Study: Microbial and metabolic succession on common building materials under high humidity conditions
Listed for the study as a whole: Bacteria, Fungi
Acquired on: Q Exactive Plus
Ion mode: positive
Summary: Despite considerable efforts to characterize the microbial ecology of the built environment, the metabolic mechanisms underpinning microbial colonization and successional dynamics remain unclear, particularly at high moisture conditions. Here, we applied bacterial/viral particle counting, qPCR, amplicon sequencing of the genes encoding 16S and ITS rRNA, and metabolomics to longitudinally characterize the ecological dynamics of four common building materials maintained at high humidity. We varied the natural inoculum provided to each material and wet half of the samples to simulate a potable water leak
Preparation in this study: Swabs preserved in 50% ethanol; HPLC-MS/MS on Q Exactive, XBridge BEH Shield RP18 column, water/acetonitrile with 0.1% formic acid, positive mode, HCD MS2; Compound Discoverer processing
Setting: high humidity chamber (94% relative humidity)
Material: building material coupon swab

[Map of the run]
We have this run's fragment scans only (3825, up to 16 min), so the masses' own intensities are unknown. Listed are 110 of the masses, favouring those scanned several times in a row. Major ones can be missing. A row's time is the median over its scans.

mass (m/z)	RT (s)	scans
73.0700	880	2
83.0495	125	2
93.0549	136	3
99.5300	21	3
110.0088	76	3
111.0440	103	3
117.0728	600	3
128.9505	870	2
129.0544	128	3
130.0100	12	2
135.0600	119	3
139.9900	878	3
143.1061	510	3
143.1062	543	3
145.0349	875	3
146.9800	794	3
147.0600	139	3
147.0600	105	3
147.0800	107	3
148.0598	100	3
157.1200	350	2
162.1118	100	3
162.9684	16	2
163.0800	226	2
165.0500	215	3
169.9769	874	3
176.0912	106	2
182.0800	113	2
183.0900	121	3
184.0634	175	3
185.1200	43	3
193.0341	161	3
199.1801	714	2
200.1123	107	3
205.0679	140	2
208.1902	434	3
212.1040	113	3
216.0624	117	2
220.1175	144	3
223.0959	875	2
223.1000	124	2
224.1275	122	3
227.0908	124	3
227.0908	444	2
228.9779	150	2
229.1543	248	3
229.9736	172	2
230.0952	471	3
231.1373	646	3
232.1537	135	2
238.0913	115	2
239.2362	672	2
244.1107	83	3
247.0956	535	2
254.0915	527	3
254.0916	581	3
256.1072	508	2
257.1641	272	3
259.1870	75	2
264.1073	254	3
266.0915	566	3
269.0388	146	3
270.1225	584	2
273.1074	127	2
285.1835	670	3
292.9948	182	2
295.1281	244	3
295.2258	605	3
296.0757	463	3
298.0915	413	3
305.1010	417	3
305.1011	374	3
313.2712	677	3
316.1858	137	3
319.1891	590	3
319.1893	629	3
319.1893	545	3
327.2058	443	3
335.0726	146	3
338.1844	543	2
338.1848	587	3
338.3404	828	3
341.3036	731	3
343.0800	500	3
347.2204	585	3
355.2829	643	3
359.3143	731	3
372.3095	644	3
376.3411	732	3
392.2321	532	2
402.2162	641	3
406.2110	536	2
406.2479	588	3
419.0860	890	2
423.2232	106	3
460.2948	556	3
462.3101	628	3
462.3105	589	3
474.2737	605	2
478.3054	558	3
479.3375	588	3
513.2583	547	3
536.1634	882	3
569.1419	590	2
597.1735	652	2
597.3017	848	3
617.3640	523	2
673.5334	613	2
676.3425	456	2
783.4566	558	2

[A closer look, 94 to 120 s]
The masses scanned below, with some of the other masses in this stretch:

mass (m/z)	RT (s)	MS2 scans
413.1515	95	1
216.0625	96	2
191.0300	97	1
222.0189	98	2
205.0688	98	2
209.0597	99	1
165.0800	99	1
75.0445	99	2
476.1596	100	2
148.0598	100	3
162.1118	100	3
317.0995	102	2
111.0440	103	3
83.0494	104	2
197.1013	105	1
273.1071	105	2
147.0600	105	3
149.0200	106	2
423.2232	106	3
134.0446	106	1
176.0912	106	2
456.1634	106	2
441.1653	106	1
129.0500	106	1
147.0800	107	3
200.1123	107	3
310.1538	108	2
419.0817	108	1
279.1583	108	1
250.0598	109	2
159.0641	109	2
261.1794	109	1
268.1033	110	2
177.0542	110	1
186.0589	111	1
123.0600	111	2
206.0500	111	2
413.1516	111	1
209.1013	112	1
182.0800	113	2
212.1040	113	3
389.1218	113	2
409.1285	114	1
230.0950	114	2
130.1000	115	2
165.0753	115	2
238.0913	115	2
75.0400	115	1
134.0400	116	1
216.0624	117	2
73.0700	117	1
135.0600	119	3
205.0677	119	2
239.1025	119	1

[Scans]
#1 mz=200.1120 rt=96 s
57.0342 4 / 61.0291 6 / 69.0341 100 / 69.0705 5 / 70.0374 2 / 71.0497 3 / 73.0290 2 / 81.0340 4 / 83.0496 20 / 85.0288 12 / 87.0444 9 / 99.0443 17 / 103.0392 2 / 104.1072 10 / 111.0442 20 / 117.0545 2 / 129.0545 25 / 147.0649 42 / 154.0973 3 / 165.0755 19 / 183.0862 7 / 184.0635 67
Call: Composition C6H18NO6+; not identified further. Likely class: Organooxygen compounds.
Fragment ions: 183.0862 = C6H15O6+; 165.0755 = C6H13O5+; 147.0649 = C6H11O4+; 129.0545 = C6H9O3+; 111.0442 = C6H7O2+; 99.0443 = C5H7O2+; 87.0444 = C4H7O2+; 85.0288 = C4H5O2+; 83.0496 = C5H7O+; 81.0340 = C5H5O+; 69.0705 = C5H9+; 69.0341 = C4H5O+; 61.0291 = C2H5O2+; 57.0342 = C3H5O+

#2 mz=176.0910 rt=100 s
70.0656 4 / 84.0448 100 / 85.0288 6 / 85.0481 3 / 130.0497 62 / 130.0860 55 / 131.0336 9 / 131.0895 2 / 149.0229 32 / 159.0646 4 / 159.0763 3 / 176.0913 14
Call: [M+H]+ of C7H13NO4, probably Poly(gamma-ethyl L-glutamate), CCOC(=O)CCC(N)C(=O)O. Likely class: Carboxylic acids and derivatives.
Fragment ions: 176.0913 = precursor; 159.0646 = C7H11O4+; 131.0336 = C5H7O4+; 130.0860 = C6H12NO2+; 130.0497 = C5H8NO3+; 85.0288 = C4H5O2+; 84.0448 = C4H6NO+
Possible structures for C7H13NO4 [M+H]+ (probability): Poly(gamma-ethyl L-glutamate), CCOC(=O)CCC(N)C(=O)O 0.76; none of these 0.24

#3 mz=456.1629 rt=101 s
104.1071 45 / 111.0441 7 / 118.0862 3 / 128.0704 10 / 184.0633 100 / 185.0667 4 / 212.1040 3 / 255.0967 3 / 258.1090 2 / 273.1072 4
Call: Low-mass fragments fit 128.0704 C6H10NO2+, 111.0441 C6H7O2+, 104.1071 C5H14NO+. No formula scored well. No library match.

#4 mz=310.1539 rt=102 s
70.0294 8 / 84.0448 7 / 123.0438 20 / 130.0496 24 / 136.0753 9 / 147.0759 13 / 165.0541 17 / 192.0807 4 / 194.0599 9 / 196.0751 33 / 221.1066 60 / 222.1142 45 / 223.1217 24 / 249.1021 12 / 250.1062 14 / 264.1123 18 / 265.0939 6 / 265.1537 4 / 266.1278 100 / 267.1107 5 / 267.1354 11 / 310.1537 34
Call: Composition C18H20N3O2+; not identified further.
Fragment ions: 310.1537 = precursor; 267.1354 = C16H17N3O+•; 266.1278 = C16H16N3O+; 264.1123 = C16H14N3O+; 249.1021 = C16H13N2O+; 222.1142 = C15H14N2+•; 221.1066 = C15H13N2+; 196.0751 = C13H10NO+; 194.0599 = C13H8NO+; 192.0807 = C14H10N+; 165.0541 = C7H7N3O2+•; 136.0753 = C8H10NO+; 123.0438 = C7H7O2+; 84.0448 = C4H6NO+; 70.0294 = C3H4NO+

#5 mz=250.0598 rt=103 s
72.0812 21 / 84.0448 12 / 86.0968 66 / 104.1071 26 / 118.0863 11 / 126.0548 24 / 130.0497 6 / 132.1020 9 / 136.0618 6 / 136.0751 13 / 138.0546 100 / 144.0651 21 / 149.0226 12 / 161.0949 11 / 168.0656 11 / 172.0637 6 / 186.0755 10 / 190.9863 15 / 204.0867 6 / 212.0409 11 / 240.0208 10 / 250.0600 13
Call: Best ion formula, uncertain: C7H18KNO4P+. This ion alone may not settle the call.

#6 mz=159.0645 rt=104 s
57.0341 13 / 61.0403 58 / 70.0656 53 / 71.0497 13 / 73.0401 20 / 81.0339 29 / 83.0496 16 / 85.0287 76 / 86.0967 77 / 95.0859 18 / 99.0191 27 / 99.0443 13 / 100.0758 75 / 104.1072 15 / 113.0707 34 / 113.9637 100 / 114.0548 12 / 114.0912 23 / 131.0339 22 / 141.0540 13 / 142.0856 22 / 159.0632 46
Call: Elutes with scan 2, and the two masses fit one molecule, C7H13NO4, as [M+H]+ there and [M+H-NH3]+ here. Going by this scan only: Losses from the precursor: H2O to 141.0540, C2H4 to 131.0339, C2H4O2 to 99.0443. Low-mass fragments fit 131.0339 C5H7O4+, 114.0548 C5H8NO2+, 113.0707 C5H9N2O+, 99.0443 C5H7O2+, 99.0191 C3H3N2O2+, 85.0287 C4H5O2+, 83.0496 C5H7O+, 81.0339 C5H5O+, 71.0497 C4H7O+, 57.0341 C3H5O+. No formula scored well. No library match.

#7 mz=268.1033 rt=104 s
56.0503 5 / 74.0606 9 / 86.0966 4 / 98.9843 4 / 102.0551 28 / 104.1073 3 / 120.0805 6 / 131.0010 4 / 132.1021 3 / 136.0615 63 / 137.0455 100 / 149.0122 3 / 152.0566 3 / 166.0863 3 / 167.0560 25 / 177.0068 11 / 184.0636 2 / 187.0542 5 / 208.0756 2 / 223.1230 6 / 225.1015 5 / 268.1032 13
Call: Tentatively Adenosine, Nc1ncnc2c1ncn2C1OC(CO)C(O)C1O (C10H13N5O4, [M+H]+).
Fragment ions: 268.1032 = precursor; 167.0560 = C6H7N4O2+; 137.0455 = C5H5N4O+; 136.0615 = C5H6N5+; 120.0805 = C8H10N+; 102.0551 = C4H8NO2+; 74.0606 = C3H8NO+; 56.0503 = C3H6N+
Possible structures for C10H13N5O4 [M+H]+ (probability): Adenosine, Nc1ncnc2c1ncn2C1OC(CO)C(O)C1O 0.60; none of these 0.40

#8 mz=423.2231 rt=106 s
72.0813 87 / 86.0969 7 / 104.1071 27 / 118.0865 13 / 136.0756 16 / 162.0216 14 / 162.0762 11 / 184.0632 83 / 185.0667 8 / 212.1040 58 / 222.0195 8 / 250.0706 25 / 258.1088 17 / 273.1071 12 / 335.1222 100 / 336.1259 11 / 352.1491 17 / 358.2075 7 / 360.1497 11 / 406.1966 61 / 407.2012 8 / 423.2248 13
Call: C20H31N4O6+; most likely C20H30N4O6 as [M+H]+. No structure assigned. Likely class: Carboxylic acids and derivatives.
Fragment ions: 423.2248 = precursor; 406.1966 = C20H28N3O6+; 352.1491 = C16H22N3O6+; 335.1222 = C16H19N2O6+; 273.1071 = C11H17N2O6+; 258.1088 = C10H16N3O5+; 250.0706 = C12H12NO5+; 212.1040 = C11H16O4+•; 184.0632 = C11H8N2O+•; 162.0762 = C6H12NO4+; 136.0756 = C8H10NO+; 118.0865 = C5H12NO2+; 104.1071 = C5H14NO+; 86.0969 = C5H12N+; 72.0813 = C4H10N+
Possible structures for C20H30N4O6 [M+H]+ (probability): TMC-52A, NCCCCNCCCNC(=O)C(Cc1ccc(O)cc1)NC(=O)C1OC1C(=O)O 0.12; NCCCCN(CCCN)C(=O)C(Cc1ccc(O)cc1)NC(=O)C1OC1C(=O)O 0.11; TMC-52B, NCCCNCCCCNC(=O)C(Cc1ccc(O)cc1)NC(=O)C1OC1C(=O)O 0.08; none of these 0.69

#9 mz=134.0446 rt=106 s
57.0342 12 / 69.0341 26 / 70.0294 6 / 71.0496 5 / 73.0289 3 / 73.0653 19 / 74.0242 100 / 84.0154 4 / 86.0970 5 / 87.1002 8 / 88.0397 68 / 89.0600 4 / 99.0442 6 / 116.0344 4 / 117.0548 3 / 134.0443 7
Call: Composition C4H8NO4+; not identified further. Likely class: Carboxylic acids and derivatives.
Fragment ions: 134.0443 = precursor; 116.0344 = C4H6NO3+; 88.0397 = C3H6NO2+; 74.0242 = C2H4NO2+; 70.0294 = C3H4NO+; 57.0342 = C3H5O+

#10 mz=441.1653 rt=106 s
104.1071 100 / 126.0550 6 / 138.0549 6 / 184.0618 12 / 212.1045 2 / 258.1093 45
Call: Low-mass fragments fit 138.0549 C7H8NO2+, 126.0550 C6H8NO2+, 104.1071 C5H14NO+. No formula scored well. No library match.

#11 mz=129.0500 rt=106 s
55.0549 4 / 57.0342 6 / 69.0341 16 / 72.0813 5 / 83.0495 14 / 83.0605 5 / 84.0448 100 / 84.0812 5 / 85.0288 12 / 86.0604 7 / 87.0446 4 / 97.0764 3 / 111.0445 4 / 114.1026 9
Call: No formula scored well. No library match.

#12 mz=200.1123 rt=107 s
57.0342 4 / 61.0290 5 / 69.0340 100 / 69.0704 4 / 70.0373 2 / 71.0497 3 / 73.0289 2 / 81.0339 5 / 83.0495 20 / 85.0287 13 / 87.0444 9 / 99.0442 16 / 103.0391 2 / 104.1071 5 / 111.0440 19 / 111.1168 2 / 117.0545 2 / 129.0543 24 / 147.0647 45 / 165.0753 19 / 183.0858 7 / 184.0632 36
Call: Composition C6H18NO6+; not identified further.
Fragment ions: 183.0858 = C6H15O6+; 165.0753 = C6H13O5+; 147.0647 = C6H11O4+; 129.0543 = C6H9O3+; 111.0440 = C6H7O2+; 99.0442 = C5H7O2+; 87.0444 = C4H7O2+; 85.0287 = C4H5O2+; 83.0495 = C5H7O+; 81.0339 = C5H5O+; 69.0704 = C5H9+; 69.0340 = C4H5O+; 61.0290 = C2H5O2+; 57.0342 = C3H5O+

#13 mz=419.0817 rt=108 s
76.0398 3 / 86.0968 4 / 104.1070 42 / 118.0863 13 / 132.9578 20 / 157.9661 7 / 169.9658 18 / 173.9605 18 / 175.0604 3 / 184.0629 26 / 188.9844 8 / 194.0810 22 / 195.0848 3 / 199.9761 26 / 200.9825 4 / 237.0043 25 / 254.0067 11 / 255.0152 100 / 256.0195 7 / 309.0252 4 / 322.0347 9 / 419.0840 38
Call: Low-mass fragments fit 118.0863 C5H12NO2+, 104.1070 C5H14NO+. No formula scored well. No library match.

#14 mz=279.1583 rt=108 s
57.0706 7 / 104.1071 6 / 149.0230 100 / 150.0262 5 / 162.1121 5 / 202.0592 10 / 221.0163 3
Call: C16H23O4+; most likely C16H22O4 as [M+H]+. No structure assigned. Likely class: Benzene and substituted derivatives. This scan alone may not settle the call.
Fragment ions: 149.0230 = C8H5O3+; 57.0706 = C4H9+

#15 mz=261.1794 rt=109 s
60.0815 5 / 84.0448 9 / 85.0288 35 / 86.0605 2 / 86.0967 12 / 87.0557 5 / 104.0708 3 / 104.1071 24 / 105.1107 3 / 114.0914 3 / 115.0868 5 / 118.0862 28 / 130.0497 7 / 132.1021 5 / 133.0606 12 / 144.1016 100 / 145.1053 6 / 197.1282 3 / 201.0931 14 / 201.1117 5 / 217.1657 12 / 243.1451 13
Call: Best ion formula, uncertain: C12H25N2O4+.
Fragment ions: 201.1117 = C10H17O4+; 144.1016 = C7H14NO2+; 133.0606 = C4H9N2O3+; 132.1021 = C6H14NO2+; 130.0497 = C5H8NO3+; 118.0862 = C5H12NO2+; 115.0868 = C5H11N2O+; 104.1071 = C5H14NO+; 87.0557 = C3H7N2O+; 86.0967 = C5H12N+; 85.0288 = C4H5O2+; 84.0448 = C4H6NO+; 60.0815 = C3H10N+

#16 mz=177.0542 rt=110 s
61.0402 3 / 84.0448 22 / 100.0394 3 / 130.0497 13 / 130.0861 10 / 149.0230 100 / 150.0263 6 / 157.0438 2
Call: [M+H-H2O]+ of C10H10O4, probably Monoethyl phthalate, CCOC(=O)c1ccccc1C(=O)O. This scan alone may not settle the call.
Fragment ions: 149.0230 = C8H5O3+
Possible structures for C10H10O4 [M+H-H2O]+ (probability): Monoethyl phthalate, CCOC(=O)c1ccccc1C(=O)O 0.71; none of these 0.29

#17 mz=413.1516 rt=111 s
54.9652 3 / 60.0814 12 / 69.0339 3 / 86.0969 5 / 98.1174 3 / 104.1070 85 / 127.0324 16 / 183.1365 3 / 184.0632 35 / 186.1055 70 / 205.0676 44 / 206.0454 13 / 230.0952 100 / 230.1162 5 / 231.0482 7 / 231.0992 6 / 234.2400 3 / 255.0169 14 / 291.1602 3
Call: Low-mass fragments fit 104.1070 C5H14NO+, 86.0969 C5H12N+, 60.0814 C3H10N+. No formula scored well. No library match.

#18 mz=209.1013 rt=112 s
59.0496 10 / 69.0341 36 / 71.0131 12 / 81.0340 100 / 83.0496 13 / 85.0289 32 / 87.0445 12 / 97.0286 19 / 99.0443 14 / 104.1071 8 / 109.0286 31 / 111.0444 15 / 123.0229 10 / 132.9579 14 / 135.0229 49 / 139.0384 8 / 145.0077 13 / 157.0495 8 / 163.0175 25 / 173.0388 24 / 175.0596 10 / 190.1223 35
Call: C8H17O6+; most likely C8H16O6 as [M+H]+. No structure assigned. Likely class: Organooxygen compounds.
Fragment ions: 175.0596 = C7H11O5+; 157.0495 = C7H9O4+; 139.0384 = C7H7O3+; 111.0444 = C6H7O2+; 109.0286 = C6H5O2+; 99.0443 = C5H7O2+; 97.0286 = C5H5O2+; 87.0445 = C4H7O2+; 85.0289 = C4H5O2+; 83.0496 = C5H7O+; 81.0340 = C5H5O+; 71.0131 = C3H3O2+; 69.0341 = C4H5O+; 59.0496 = C3H7O+

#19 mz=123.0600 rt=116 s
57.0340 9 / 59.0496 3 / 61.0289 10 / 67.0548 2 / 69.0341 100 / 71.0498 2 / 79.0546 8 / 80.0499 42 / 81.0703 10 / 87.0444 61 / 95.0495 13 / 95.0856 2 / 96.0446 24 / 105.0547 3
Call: No formula scored well. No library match.

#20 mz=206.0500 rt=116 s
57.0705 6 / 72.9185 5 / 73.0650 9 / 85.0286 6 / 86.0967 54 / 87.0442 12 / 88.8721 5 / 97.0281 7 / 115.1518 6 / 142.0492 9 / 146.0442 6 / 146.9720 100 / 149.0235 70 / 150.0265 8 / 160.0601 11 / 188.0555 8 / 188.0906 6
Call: Low-mass fragments fit 87.0442 C4H7O2+, 86.0967 C5H12N+, 85.0286 C4H5O2+, 73.0650 C4H9O+, 57.0705 C4H9+. No formula scored well. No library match.

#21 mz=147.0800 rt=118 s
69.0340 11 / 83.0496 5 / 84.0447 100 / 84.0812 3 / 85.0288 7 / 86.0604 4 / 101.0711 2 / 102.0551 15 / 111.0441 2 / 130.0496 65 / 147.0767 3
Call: Best ion formula, uncertain: C10H11O+. May be an in-source fragment. Some main peaks are unassigned, so the spectrum may be mixed.

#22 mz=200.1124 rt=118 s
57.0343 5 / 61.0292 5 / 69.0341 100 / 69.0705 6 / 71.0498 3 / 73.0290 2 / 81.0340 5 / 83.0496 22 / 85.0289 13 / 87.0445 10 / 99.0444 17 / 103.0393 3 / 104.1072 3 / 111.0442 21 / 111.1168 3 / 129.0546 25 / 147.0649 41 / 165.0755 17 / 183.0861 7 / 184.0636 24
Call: Tentative: Mannitol (C6H14O6, [M+NH4]+), C(O)(CO)C(O)C(O)C(O)CO, or a close isomer.
Fragment ions: 183.0861 = C6H15O6+; 165.0755 = C6H13O5+; 147.0649 = C6H11O4+; 129.0546 = C6H9O3+; 111.0442 = C6H7O2+; 103.0393 = C4H7O3+; 99.0444 = C5H7O2+; 87.0445 = C4H7O2+; 85.0289 = C4H5O2+; 83.0496 = C5H7O+; 81.0340 = C5H5O+; 73.0290 = C3H5O2+; 71.0498 = C4H7O+; 69.0341 = C4H5O+; 61.0292 = C2H5O2+; 57.0343 = C3H5O+

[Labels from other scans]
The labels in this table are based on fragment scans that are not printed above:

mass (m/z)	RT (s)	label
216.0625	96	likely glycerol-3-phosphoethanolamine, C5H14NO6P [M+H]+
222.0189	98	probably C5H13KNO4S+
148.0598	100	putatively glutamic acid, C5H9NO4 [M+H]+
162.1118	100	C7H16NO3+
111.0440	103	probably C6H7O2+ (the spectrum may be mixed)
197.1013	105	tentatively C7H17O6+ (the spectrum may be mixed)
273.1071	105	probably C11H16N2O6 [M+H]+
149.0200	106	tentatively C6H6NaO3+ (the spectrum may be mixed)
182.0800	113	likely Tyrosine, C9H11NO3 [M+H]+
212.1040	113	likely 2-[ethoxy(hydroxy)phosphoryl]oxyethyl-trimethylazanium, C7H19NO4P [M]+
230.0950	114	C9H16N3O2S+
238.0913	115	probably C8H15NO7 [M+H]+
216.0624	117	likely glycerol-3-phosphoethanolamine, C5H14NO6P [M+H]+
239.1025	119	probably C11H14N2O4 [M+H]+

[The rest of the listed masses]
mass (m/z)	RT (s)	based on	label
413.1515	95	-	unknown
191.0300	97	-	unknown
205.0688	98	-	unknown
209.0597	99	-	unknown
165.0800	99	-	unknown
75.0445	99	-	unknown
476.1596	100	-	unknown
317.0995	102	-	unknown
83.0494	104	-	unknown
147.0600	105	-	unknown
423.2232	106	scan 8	probably C20H30N4O6 [M+H]+
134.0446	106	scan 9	C4H8NO4+
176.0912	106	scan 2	likely Poly(gamma-ethyl L-glutamate), C7H13NO4 [M+H]+
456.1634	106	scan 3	unknown
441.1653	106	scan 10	unknown
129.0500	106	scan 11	unknown
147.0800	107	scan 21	tentatively C10H11O+ (the spectrum may be mixed)
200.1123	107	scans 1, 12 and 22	tentatively Mannitol or an isomer, C6H14O6 [M+NH4]+
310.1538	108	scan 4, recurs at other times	C18H20N3O2+ (perhaps background, or a peak's tail)
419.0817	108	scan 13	unknown
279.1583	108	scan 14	probably C16H22O4 [M+H]+
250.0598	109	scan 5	tentatively C7H18KNO4P+
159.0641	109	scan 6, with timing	probably [M+H-NH3]+ of the molecule that gives 176.0912 (likely Poly(gamma-ethyl L-glutamate))
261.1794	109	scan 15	tentatively C12H25N2O4+
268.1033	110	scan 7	tentatively Adenosine, C10H13N5O4 [M+H]+
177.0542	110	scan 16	likely Monoethyl phthalate, C10H10O4 [M+H-H2O]+, usually a lab contaminant
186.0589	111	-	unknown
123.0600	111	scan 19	unknown
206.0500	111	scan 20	unknown
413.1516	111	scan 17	unknown
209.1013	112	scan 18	probably C8H16O6 [M+H]+
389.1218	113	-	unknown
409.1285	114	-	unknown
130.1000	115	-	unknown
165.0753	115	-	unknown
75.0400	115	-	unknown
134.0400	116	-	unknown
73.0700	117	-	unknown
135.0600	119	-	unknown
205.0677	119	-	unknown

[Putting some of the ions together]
- At 106 s, 2 masses probably come from one molecule, likely Poly(gamma-ethyl L-glutamate) (C7H13NO4): 176.0912 [M+H]+ and 159.0641 [M+H-NH3]+.